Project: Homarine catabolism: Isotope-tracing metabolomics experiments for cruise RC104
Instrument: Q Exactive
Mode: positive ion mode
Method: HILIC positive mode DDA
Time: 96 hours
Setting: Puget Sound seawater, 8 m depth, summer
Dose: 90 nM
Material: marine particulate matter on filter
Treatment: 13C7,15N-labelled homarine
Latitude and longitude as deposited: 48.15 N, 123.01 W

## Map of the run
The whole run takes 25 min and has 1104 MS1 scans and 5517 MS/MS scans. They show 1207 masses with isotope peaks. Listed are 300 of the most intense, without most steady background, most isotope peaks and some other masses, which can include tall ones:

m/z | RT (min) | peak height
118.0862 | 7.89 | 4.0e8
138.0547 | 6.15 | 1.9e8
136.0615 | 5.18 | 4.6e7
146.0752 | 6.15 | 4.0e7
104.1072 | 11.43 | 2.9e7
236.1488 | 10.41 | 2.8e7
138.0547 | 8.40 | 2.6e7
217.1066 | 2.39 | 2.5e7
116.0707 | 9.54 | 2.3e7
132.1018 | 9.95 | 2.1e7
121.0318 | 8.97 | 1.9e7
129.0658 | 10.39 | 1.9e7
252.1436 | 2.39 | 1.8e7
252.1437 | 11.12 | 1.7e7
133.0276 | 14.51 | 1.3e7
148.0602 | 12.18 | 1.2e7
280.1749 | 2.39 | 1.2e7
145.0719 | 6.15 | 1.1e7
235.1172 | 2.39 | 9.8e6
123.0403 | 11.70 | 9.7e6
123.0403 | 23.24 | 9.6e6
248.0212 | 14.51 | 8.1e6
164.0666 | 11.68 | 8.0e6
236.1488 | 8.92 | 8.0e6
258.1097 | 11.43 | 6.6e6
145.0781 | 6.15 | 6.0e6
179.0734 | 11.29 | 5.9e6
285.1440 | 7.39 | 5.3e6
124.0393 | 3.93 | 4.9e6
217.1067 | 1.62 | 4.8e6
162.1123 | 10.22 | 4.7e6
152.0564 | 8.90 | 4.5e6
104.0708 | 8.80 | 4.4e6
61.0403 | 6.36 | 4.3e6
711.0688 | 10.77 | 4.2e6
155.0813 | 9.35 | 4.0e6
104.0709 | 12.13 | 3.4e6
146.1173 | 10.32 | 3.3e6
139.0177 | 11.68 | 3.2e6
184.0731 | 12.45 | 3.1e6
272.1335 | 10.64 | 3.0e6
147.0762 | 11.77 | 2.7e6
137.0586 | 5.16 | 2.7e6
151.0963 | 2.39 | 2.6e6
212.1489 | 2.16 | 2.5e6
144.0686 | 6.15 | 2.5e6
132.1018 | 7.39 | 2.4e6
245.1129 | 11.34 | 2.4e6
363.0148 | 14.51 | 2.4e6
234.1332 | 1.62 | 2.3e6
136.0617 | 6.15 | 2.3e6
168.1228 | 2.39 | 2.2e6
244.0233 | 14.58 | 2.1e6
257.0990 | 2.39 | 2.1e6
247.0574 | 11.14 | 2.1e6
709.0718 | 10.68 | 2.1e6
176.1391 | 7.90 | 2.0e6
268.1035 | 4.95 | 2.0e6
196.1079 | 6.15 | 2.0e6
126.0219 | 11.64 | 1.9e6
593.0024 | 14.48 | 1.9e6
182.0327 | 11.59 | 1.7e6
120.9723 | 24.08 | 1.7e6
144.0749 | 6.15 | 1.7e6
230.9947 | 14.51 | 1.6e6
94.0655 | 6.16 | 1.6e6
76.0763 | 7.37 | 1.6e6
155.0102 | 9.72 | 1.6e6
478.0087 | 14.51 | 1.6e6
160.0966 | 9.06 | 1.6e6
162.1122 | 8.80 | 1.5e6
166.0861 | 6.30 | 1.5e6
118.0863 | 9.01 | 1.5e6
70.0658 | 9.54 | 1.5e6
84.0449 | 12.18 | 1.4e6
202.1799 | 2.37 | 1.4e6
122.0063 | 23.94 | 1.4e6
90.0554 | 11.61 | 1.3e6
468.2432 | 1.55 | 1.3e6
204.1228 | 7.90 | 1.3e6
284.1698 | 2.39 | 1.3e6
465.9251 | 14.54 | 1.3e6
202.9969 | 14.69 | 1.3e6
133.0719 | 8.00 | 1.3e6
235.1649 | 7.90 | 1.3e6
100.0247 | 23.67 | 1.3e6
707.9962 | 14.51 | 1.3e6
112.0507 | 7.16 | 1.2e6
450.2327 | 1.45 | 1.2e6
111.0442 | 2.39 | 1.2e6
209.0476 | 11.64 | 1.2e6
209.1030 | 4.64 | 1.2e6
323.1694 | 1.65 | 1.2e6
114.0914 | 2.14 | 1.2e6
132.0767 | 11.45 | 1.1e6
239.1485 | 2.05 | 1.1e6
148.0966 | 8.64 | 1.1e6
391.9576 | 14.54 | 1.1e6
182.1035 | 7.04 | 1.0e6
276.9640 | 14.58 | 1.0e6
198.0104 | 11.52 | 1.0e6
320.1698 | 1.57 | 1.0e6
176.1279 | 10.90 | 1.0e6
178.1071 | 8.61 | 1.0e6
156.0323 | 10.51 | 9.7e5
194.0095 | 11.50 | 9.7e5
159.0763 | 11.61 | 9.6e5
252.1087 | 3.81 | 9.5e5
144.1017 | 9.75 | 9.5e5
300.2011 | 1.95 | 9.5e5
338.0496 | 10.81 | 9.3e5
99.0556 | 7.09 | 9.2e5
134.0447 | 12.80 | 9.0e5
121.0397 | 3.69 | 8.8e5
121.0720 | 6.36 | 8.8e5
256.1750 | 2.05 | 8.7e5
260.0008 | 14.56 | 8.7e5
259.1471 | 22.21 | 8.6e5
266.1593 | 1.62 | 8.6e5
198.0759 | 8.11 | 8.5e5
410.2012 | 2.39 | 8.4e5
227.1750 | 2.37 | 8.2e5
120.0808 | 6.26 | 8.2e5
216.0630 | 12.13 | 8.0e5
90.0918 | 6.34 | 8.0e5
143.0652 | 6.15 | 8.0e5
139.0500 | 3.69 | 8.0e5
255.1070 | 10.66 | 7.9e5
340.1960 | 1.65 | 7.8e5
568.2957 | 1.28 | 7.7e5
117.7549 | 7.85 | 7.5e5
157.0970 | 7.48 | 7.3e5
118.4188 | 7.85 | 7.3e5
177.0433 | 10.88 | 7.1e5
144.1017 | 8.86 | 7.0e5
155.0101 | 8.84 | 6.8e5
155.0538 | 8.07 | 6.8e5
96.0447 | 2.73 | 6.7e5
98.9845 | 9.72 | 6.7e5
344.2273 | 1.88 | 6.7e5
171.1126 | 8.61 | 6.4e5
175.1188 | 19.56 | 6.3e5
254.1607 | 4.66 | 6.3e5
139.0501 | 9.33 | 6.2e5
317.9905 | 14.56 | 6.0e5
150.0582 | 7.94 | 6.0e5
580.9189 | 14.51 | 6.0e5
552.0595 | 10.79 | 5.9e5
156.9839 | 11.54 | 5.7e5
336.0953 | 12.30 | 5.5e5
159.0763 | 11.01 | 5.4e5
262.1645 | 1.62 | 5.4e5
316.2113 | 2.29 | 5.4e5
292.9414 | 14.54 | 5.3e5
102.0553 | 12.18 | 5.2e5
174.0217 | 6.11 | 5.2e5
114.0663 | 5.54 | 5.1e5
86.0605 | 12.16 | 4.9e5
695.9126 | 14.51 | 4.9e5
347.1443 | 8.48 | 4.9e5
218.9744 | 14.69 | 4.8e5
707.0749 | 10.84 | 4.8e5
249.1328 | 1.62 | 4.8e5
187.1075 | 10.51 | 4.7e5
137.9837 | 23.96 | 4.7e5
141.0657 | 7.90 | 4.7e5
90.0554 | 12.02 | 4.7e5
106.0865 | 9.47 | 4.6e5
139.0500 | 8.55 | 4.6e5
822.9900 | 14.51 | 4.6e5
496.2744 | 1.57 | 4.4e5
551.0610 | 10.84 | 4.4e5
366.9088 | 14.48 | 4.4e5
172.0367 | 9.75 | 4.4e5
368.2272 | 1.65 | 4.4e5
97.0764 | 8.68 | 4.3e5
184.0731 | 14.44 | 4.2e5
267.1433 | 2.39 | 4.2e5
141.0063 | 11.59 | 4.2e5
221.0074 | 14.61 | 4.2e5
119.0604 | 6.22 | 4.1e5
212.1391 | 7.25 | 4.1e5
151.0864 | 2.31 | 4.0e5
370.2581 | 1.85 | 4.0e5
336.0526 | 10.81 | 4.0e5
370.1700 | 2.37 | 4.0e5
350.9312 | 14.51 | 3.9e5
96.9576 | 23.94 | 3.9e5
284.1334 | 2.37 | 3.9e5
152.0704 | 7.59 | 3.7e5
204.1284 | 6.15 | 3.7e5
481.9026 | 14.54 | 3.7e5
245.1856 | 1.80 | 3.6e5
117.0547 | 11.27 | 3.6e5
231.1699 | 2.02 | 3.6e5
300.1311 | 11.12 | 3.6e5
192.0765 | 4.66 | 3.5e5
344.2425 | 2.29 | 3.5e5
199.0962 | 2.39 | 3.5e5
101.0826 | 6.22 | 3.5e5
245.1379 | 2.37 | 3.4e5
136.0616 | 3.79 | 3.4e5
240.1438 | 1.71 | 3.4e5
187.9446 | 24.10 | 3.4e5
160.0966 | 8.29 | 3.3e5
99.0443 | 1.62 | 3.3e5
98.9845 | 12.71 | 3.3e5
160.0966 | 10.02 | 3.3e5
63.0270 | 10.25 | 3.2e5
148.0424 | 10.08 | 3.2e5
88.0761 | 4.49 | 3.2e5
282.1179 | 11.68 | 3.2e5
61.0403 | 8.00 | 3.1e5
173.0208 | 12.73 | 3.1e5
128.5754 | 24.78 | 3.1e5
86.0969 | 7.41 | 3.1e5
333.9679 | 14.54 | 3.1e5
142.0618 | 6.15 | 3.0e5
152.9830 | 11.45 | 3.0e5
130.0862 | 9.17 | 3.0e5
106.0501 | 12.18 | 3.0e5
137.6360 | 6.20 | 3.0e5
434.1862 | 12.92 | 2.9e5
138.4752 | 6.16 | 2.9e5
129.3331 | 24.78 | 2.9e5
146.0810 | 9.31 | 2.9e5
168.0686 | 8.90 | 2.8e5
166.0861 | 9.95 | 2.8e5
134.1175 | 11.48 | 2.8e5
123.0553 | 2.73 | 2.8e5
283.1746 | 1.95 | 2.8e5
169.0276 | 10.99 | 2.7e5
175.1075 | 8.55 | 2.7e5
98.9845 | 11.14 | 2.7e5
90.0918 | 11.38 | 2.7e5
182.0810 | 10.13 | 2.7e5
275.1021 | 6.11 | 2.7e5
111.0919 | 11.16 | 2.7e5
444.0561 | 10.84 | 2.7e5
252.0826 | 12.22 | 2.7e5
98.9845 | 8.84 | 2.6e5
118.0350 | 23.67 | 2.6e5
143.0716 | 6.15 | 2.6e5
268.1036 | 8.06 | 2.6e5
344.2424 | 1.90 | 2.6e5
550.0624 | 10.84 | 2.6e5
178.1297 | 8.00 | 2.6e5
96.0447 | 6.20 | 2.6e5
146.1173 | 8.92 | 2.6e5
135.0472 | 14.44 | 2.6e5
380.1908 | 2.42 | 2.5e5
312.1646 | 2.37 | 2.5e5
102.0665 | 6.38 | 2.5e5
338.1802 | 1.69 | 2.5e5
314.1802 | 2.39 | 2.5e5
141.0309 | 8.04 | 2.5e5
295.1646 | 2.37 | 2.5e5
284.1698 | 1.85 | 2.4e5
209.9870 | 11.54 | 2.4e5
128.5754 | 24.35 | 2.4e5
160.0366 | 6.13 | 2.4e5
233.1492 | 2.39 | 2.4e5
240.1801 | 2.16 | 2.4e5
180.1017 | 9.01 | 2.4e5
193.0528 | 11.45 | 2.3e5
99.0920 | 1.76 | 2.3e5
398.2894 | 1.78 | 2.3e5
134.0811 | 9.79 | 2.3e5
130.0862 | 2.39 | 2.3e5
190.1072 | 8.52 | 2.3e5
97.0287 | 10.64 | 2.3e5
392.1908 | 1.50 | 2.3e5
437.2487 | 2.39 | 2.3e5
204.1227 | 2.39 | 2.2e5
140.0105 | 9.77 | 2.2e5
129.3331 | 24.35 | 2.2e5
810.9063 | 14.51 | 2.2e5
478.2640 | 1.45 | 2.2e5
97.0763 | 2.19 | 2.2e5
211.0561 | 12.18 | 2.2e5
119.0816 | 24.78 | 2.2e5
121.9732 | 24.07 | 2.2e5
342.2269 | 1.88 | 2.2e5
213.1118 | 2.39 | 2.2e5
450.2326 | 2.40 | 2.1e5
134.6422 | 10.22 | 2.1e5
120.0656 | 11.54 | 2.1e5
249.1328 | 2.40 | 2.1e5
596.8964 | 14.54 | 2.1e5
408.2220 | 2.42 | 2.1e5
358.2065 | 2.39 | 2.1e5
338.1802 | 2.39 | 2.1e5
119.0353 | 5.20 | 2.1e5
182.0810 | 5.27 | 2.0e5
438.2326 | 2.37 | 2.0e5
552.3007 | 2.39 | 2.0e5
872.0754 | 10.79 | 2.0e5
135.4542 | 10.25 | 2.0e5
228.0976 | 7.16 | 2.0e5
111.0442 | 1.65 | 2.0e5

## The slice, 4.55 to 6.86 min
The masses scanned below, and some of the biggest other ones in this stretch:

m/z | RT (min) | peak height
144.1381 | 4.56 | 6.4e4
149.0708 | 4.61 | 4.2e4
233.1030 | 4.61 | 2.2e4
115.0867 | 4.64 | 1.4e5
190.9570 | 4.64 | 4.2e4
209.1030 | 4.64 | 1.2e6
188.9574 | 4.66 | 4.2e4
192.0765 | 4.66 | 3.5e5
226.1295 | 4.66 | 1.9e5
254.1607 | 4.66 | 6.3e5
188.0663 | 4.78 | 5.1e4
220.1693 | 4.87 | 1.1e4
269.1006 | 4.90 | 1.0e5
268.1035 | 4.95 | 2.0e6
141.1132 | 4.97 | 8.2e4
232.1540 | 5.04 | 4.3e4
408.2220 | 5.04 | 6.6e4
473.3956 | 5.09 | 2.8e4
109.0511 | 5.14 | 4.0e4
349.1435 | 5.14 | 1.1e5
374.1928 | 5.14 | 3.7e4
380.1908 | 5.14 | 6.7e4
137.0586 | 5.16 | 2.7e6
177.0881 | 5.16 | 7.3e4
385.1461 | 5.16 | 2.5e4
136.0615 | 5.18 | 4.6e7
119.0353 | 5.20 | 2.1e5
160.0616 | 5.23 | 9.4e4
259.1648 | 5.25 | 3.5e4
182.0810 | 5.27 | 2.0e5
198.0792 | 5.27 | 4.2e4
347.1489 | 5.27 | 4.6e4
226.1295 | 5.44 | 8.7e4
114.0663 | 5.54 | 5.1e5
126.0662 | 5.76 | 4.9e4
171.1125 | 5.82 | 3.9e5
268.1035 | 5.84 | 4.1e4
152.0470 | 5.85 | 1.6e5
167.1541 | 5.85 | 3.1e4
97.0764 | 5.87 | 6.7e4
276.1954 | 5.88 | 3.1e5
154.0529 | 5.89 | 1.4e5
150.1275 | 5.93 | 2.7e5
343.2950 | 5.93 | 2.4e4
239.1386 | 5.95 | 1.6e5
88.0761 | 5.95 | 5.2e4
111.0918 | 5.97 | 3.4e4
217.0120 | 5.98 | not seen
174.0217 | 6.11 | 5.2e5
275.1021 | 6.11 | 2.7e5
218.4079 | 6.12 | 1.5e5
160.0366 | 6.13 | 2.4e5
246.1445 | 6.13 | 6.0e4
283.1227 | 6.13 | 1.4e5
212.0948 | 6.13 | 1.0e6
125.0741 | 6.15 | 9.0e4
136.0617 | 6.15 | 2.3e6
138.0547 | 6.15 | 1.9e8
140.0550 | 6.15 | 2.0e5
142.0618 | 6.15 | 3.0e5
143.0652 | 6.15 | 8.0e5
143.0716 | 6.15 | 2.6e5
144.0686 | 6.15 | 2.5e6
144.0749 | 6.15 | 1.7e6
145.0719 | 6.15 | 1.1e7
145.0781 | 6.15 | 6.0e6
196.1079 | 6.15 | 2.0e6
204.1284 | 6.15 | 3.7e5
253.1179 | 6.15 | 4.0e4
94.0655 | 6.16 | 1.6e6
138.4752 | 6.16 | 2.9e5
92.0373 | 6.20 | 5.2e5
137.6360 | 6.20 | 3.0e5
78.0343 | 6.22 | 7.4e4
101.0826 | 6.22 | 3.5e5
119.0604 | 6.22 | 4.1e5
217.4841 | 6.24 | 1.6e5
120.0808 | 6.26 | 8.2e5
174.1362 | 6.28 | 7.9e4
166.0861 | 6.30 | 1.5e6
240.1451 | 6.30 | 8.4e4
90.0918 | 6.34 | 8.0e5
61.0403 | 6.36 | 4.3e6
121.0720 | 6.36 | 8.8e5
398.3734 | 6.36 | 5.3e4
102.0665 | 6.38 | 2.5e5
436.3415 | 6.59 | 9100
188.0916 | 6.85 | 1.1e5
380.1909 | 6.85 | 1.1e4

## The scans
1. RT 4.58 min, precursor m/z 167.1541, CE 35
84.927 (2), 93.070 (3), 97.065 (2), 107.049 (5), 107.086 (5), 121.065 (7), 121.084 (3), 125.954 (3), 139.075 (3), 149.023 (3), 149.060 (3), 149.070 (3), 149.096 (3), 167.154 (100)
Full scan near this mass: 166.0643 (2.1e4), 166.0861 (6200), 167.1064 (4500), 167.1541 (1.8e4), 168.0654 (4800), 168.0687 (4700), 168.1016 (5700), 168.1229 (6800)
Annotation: Best ion formula, uncertain: C10H19N2+. This scan alone may not settle the call.

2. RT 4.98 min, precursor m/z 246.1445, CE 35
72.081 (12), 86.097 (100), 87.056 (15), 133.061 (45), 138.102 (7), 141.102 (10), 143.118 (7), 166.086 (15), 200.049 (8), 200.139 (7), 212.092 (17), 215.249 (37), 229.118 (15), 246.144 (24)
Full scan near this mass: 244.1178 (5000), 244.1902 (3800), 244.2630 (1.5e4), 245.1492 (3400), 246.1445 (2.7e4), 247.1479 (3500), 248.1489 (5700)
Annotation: Likely formula C10H19N3O4 ([M+H]+, ion C10H20N3O4+).

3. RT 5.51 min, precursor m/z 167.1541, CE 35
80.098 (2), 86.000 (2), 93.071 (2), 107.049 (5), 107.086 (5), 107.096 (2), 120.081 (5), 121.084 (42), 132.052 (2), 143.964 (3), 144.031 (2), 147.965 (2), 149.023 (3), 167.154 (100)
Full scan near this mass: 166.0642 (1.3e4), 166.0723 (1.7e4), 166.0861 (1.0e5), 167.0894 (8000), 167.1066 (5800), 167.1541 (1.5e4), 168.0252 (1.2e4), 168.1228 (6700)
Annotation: Best ion formula, uncertain: C10H19N2+.

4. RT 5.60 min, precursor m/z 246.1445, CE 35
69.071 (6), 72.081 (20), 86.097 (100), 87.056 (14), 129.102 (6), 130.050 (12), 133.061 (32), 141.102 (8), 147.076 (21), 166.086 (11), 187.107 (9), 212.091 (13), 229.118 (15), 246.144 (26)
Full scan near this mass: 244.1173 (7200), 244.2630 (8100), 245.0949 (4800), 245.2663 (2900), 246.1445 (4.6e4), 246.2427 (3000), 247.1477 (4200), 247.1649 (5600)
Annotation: Likely formula C10H19N3O4 ([M+H]+, ion C10H20N3O4+). Likely class: Carboxylic acids and derivatives.

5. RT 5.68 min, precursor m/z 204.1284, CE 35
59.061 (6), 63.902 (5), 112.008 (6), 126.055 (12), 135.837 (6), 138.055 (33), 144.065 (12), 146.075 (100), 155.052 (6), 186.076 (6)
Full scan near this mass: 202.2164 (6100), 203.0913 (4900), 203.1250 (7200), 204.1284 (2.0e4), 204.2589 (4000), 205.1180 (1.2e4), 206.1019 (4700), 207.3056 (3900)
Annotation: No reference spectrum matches. No formula scored well.

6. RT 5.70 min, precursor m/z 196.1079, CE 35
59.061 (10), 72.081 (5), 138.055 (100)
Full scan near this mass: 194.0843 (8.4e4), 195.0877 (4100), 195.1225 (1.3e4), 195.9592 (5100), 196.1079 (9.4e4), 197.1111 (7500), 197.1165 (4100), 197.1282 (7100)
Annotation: Best ion formula, uncertain: C9H14N3O2+.

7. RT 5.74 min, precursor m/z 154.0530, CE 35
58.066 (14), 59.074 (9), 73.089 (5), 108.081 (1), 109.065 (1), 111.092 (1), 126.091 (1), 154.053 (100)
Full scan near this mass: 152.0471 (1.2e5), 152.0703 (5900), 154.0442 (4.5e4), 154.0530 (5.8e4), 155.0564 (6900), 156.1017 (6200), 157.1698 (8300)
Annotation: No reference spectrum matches. No formula scored well.

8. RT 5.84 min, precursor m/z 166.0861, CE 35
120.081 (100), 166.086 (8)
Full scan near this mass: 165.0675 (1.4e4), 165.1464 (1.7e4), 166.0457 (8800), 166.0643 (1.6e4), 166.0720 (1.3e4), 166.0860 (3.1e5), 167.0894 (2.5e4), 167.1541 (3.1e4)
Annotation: [M+H]+, C9H11NO2, NC(Cc1ccccc1)C(=O)O, Phenylalanine [level 2]

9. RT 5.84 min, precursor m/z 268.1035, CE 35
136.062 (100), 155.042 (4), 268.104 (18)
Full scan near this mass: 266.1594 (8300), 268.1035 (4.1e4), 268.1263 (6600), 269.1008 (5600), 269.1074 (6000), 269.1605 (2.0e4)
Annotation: Best ion formula, uncertain: C10H14N5O4+.
Chance of each structure for C10H13N5O4 [M+H]+:
  2-(hydroxymethyl)-5-(2-imino-1H-purin-9-yl)oxolane-3,4-diol, N=c1nc2c(c[nH]1)ncn2C1OC(CO)C(O)C1O (0.12)
  Adenosine, Nc1ncnc2c1ncn2C1OC(CO)C(O)C1O (0.06)
  2-(6-aminopurin-9-yl)-5-methoxyoxolane-3,4-diol, COC1OC(n2cnc3c(N)ncnc32)C(O)C1O (0.04)
  not listed (0.78)

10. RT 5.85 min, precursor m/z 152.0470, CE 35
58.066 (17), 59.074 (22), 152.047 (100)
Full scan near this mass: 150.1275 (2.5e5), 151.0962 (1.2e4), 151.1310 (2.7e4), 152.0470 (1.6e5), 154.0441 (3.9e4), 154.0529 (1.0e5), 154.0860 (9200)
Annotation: Tentatively Caprolactam, OC1=NCCCCC1 (C6H11NO, [M+K]+). Another ion of the same compound would help confirm this.

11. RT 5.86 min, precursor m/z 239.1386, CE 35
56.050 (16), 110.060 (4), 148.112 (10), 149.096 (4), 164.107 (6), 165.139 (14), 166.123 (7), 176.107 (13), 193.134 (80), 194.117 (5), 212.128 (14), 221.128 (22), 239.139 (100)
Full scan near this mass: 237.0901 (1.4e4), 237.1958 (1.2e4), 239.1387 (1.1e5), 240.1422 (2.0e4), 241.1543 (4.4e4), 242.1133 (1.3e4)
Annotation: Composition C12H19N2O3+; not identified further.

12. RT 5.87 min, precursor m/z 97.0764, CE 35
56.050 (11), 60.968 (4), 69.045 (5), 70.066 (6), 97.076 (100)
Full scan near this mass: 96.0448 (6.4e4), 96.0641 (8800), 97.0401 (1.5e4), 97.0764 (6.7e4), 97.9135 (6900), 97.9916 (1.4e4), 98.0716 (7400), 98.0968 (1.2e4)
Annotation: Best ion formula, uncertain: C5H9N2+.
Chance of each structure for C5H8N2 [M+H]+:
  1,2-Dimethylimidazole, Cc1nccn1C (0.26)
  not listed (0.74)

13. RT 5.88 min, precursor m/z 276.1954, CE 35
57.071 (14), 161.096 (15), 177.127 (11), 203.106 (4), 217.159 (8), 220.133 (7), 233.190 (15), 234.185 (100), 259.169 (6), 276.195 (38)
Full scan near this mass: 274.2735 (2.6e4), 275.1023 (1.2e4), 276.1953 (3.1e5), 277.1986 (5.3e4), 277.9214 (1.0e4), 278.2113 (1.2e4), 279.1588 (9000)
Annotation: Composition C17H26NO2+; not identified further.
Chance of each structure for C17H25NO2 [M+H]+:
  CC(C)(C)c1cc(C2CC(=O)N2)cc(C(C)(C)C)c1O (in silico) (0.10)
  3-(3,5-ditert-butyl-2-hydroxyphenyl)prop-2-enamide, CC(C)(C)c1cc(C=CC(N)=O)c(O)c(C(C)(C)C)c1 (0.03)
  not listed (0.87)

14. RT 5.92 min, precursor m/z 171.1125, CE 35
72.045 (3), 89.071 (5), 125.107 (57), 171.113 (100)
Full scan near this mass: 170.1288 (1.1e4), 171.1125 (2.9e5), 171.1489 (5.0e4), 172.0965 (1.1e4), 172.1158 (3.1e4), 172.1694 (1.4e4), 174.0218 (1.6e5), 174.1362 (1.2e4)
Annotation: Likely formula C8H14N2O2 ([M+H]+, ion C8H15N2O2+).

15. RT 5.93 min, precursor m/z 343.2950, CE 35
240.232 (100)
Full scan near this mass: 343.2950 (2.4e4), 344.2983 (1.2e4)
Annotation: Neutral formula C19H38N2O3 ([M+H]+); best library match Lauramidopropyl betaine, SMILES CCCCCCCCCCCC(=O)NCCC[N+](C)(C)CC(=O)[O-]. Chain, branch and double-bond positions are not determined.

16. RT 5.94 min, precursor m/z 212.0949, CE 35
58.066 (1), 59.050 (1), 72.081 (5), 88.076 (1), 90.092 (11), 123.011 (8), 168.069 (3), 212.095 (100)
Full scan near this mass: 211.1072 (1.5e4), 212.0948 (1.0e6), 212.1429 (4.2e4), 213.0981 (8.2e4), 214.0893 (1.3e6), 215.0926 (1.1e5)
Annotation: Composition C7H18NO4S+; not identified further. Likely class: Organic sulfonic acids and derivatives.

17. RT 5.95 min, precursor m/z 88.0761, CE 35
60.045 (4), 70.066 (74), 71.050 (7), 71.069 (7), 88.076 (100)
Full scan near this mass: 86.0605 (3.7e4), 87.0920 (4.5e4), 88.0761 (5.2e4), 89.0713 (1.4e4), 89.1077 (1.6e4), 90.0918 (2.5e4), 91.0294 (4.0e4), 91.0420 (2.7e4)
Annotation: Composition C4H10NO+; not identified further.
Chance of each structure for C4H9NO [M+H]+:
  3-methylazetidin-2-ol, CC1CNC1O (0.07)
  3-aminobut-3-en-2-ol, C=C(N)C(C)O (0.07)
  2-(1-Aziridinyl)ethanol, OCCN1CC1 (0.06)
  2-aminobut-3-en-2-ol, C=CC(C)(N)O (0.04)
  not listed (0.76)

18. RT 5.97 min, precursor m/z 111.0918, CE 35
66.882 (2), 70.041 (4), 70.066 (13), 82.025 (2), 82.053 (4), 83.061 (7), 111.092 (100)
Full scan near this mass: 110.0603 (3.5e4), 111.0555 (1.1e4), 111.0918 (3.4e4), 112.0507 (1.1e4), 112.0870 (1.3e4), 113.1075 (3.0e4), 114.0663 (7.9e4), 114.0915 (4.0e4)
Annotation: Composition C6H11N2+; not identified further.

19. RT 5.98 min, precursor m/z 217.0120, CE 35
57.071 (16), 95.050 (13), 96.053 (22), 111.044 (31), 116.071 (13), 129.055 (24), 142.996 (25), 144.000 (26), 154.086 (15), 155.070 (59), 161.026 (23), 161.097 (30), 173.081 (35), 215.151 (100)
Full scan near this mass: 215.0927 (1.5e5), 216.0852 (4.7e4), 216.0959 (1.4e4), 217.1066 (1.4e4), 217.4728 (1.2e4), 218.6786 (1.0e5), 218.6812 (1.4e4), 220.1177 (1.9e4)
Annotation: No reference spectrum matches. No formula scored well.

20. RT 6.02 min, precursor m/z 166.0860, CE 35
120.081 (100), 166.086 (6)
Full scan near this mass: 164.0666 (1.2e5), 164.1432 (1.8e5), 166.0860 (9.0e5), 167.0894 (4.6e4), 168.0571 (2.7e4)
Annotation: Neutral formula C9H11NO2 ([M+H]+); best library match Phenylalanine, SMILES NC(Cc1ccccc1)C(=O)O.

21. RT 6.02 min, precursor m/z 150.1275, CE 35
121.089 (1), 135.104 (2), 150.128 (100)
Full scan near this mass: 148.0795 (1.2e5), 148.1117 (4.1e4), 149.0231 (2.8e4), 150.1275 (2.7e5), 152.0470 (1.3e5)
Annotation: Composition C10H16N+; not identified further.

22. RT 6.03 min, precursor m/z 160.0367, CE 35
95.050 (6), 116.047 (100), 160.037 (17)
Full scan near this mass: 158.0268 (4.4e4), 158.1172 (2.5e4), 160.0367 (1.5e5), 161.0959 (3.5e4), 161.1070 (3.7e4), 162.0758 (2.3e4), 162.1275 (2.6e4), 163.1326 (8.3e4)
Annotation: [M+Na]+ of C7H7NO2, probably phenylcarbamic acid, O=C(O)Nc1ccccc1.
Chance of each structure for C7H7NO2 [M+Na]+:
  phenylcarbamic acid, O=C(O)Nc1ccccc1 (0.71)
  not listed (0.29)

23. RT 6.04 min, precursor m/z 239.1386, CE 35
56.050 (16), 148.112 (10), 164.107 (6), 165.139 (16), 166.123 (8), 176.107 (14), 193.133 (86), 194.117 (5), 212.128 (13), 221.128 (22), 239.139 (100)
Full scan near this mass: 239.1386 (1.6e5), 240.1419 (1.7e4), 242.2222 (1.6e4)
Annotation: Composition C12H19N2O3+; not identified further.

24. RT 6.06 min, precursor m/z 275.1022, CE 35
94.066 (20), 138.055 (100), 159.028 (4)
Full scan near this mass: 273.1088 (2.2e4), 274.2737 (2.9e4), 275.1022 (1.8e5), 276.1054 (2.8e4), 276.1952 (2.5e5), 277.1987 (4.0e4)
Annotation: Comes out with scan 22, and together they fit one molecule, C7H7NO2, as [M+Na]+ there and [2M+H]+ here. So this ion is probably C14H15N2O4+.

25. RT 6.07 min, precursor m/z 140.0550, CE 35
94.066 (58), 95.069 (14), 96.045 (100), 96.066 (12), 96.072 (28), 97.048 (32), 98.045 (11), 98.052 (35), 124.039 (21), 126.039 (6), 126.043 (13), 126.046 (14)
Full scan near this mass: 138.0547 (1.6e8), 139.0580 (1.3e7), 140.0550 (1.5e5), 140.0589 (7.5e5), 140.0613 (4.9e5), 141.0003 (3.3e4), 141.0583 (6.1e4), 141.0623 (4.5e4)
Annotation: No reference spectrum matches. No formula scored well. By mass alone: 94.066 C6H8N+. The spectrum may be mixed.

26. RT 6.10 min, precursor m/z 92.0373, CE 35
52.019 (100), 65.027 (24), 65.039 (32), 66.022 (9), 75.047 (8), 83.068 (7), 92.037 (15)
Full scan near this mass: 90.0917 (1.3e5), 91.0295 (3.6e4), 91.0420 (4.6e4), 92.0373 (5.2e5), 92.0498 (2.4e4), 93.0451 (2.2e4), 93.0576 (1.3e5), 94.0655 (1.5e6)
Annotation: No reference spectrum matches. No formula scored well. Neutral losses: HCN to 65.027.

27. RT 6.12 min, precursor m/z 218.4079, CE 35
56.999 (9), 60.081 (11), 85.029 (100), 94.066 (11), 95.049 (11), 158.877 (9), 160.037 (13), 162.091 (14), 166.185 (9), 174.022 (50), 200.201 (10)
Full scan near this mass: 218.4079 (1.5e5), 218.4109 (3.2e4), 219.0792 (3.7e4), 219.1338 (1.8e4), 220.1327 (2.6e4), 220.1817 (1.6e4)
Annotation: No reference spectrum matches. No formula scored well.

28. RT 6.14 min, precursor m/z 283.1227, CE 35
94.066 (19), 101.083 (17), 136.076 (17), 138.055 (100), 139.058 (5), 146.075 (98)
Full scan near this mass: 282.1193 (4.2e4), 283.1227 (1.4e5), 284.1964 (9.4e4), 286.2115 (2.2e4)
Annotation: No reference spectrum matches. Ranked ion formulas (unconfirmed): C12H19N4O2S+ 0.09. By mass alone: 138.055 C7H8NO2+, 136.076 C8H10NO+, 101.083 C3H9N4+, 94.066 C6H8N+. Commonly read as 136.076 (tyrosine immonium), though other structures fit.

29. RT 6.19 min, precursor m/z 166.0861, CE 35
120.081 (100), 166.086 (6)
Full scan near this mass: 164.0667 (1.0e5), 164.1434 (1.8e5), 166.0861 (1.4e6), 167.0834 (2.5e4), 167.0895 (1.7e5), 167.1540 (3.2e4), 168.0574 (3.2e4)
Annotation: Phenylalanine, C9H11NO2, [M+H]+, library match (level 2). SMILES c1ccccc1CC(N)C(=O)O

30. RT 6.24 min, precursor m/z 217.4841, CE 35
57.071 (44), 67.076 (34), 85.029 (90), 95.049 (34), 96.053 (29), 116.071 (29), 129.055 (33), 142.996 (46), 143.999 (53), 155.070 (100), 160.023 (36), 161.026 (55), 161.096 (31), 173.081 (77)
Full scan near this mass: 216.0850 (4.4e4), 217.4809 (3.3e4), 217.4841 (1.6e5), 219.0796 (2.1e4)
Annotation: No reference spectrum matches. No formula scored well.

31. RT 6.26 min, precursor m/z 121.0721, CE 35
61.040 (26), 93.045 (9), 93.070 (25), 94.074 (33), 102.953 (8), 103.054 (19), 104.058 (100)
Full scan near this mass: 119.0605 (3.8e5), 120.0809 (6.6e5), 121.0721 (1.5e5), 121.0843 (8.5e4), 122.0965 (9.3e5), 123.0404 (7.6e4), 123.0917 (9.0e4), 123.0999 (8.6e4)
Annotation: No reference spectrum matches. No formula scored well.

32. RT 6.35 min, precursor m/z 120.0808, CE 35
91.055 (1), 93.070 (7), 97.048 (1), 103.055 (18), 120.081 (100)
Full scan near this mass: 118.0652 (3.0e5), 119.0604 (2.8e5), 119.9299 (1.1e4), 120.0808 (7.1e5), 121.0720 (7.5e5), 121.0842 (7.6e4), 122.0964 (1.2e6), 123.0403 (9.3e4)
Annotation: This mass peaks at the same time as that of scan 8, which has this ion among its fragments, so it may be a piece broken off in the ion source. Without that clue: Composition C8H10N+; not identified further. Possibly formed in the source.

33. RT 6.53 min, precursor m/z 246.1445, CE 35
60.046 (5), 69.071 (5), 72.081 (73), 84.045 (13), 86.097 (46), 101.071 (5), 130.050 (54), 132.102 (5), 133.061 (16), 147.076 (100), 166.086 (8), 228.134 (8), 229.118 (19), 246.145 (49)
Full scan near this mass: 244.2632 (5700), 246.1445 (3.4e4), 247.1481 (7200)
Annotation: [M+H]+ of C10H19N3O4; a weak lead is H-Val-Gln-OH, CC(C)C(N)C(=O)NC(CCC(N)=O)C(=O)O or something close to it. Likely class: Carboxylic acids and derivatives.

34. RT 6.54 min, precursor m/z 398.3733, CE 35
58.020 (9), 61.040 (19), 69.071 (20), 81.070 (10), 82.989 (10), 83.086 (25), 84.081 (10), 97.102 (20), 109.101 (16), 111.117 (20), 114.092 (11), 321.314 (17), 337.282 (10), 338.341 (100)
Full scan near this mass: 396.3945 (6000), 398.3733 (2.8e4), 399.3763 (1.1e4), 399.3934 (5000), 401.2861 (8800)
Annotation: Best ion formula, uncertain: C23H48N3O2+.

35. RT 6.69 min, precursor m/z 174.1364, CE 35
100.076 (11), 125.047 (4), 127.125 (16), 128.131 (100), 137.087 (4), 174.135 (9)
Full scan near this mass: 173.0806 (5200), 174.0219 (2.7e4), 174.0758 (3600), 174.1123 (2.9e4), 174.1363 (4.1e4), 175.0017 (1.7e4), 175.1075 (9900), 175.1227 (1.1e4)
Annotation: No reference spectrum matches. No formula scored well. Neutral losses: CH2O2 to 128.131. By mass alone: 100.076 C5H10NO+. The spectrum may be mixed.

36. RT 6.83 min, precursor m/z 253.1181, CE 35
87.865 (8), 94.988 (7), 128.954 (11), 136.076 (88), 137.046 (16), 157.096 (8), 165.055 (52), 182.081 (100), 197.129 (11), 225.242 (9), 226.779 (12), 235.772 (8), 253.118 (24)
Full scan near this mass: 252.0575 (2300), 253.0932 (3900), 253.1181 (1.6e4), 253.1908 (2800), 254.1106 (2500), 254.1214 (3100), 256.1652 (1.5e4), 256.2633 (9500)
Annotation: [M+H]+ of C12H16N2O4; a weak lead is CC(N)C(=O)NC(Cc1ccc(O)cc1)C(=O)O or something close to it.

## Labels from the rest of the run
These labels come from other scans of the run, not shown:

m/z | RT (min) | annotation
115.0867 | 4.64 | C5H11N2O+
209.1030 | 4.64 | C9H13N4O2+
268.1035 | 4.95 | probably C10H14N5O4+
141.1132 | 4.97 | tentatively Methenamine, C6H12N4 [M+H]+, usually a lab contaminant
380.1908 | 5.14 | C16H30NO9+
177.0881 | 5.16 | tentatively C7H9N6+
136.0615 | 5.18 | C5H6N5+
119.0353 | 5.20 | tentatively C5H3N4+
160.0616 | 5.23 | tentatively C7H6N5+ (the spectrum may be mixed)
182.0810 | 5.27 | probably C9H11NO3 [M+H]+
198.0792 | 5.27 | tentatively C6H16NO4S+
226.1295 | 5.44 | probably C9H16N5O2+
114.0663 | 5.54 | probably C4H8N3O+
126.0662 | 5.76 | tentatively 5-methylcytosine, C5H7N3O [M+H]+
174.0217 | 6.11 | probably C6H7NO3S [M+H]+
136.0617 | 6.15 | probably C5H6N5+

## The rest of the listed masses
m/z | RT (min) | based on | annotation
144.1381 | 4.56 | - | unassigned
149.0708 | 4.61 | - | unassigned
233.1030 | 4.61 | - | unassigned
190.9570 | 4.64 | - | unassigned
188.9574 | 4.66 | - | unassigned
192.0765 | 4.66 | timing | probably [M+H-NH3]+ of the molecule that gives 209.1030 (C9H12N4O2)
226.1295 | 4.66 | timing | probably [M+NH4]+ of the molecule that gives 209.1030 (C9H12N4O2)
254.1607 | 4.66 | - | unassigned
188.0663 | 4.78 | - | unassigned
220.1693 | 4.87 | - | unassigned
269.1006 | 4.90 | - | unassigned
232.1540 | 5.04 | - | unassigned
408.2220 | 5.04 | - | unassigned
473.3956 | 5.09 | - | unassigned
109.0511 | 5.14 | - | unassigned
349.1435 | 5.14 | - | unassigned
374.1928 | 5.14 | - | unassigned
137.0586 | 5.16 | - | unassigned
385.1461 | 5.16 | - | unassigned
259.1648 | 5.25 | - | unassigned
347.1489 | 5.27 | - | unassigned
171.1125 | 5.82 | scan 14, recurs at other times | probably C8H14N2O2 [M+H]+ (perhaps background, or a peak's tail)
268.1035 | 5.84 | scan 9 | tentatively C10H14N5O4+
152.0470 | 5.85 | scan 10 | tentatively Caprolactam, C6H11NO [M+K]+, usually a lab contaminant
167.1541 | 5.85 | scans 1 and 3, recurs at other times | tentatively C10H19N2+ (perhaps background, or a peak's tail)
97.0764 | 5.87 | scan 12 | tentatively C5H9N2+
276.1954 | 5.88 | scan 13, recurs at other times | C17H26NO2+ (perhaps background, or a peak's tail)
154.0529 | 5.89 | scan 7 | unassigned
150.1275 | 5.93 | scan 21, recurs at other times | C10H16N+ (perhaps background, or a peak's tail)
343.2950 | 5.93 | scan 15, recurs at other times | putatively Lauramidopropyl betaine or an isomer, C19H38N2O3 [M+H]+, usually a lab contaminant (perhaps background, or a peak's tail)
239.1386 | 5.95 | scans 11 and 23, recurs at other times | C12H19N2O3+ (perhaps background, or a peak's tail)
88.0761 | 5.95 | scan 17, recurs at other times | C4H10NO+ (perhaps background, or a peak's tail)
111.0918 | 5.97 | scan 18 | C6H11N2+
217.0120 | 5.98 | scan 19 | unassigned
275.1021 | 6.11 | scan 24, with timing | probably [2M+H]+ of the molecule that gives 160.0366 (likely phenylcarbamic acid)
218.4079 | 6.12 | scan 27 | unassigned
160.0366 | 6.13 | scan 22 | likely phenylcarbamic acid, C7H7NO2 [M+Na]+
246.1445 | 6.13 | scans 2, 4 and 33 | tentatively H-Val-Gln-OH or an isomer, C10H19N3O4 [M+H]+
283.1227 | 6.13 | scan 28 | unassigned
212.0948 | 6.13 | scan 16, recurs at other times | C7H18NO4S+ (perhaps background, or a peak's tail)
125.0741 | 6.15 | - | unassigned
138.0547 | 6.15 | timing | probably [M+H]+ of the molecule that gives 160.0366 (likely phenylcarbamic acid)
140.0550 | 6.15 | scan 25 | unassigned
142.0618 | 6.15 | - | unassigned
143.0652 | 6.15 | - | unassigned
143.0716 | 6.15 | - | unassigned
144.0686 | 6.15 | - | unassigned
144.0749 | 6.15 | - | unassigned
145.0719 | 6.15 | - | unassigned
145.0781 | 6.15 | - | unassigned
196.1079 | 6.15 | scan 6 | tentatively C9H14N3O2+
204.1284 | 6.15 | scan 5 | unassigned
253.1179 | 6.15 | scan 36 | tentatively CC(N)C(=O)NC(Cc1ccc(O)cc1)C(=O)O or an isomer, C12H16N2O4 [M+H]+
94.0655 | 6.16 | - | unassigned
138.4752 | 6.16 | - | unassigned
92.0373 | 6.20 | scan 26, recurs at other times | unassigned (perhaps background, or a peak's tail)
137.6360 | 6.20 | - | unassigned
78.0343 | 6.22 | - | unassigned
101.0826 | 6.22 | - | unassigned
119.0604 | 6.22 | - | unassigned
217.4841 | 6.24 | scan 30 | unassigned
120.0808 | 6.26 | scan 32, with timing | C8H10N+, probably an in-source fragment of the molecule that gives 166.0861 (putatively Phenylalanine)
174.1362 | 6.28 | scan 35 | unassigned
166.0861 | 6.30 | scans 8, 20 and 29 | putatively Phenylalanine, C9H11NO2 [M+H]+
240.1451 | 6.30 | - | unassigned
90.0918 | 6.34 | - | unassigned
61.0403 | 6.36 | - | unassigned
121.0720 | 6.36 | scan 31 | unassigned
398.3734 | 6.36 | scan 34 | tentatively C23H48N3O2+
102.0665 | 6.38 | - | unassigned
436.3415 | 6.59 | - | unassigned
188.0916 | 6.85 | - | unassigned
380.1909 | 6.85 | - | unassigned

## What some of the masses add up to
- At 4.64 min, 3 masses probably come from one molecule, C9H12N4O2: 209.1030 [M+H]+, 226.1295 [M+NH4]+ and 192.0765 [M+H-NH3]+.
- At 6.13 min, 3 masses probably come from one molecule, likely phenylcarbamic acid (C7H7NO2): 160.0366 [M+Na]+, 138.0547 [M+H]+ and 275.1021 [2M+H]+.
- At 6.30 min, 2 masses probably come from one molecule, putatively Phenylalanine (C9H11NO2): 166.0861 [M+H]+ and 120.0808 fragment.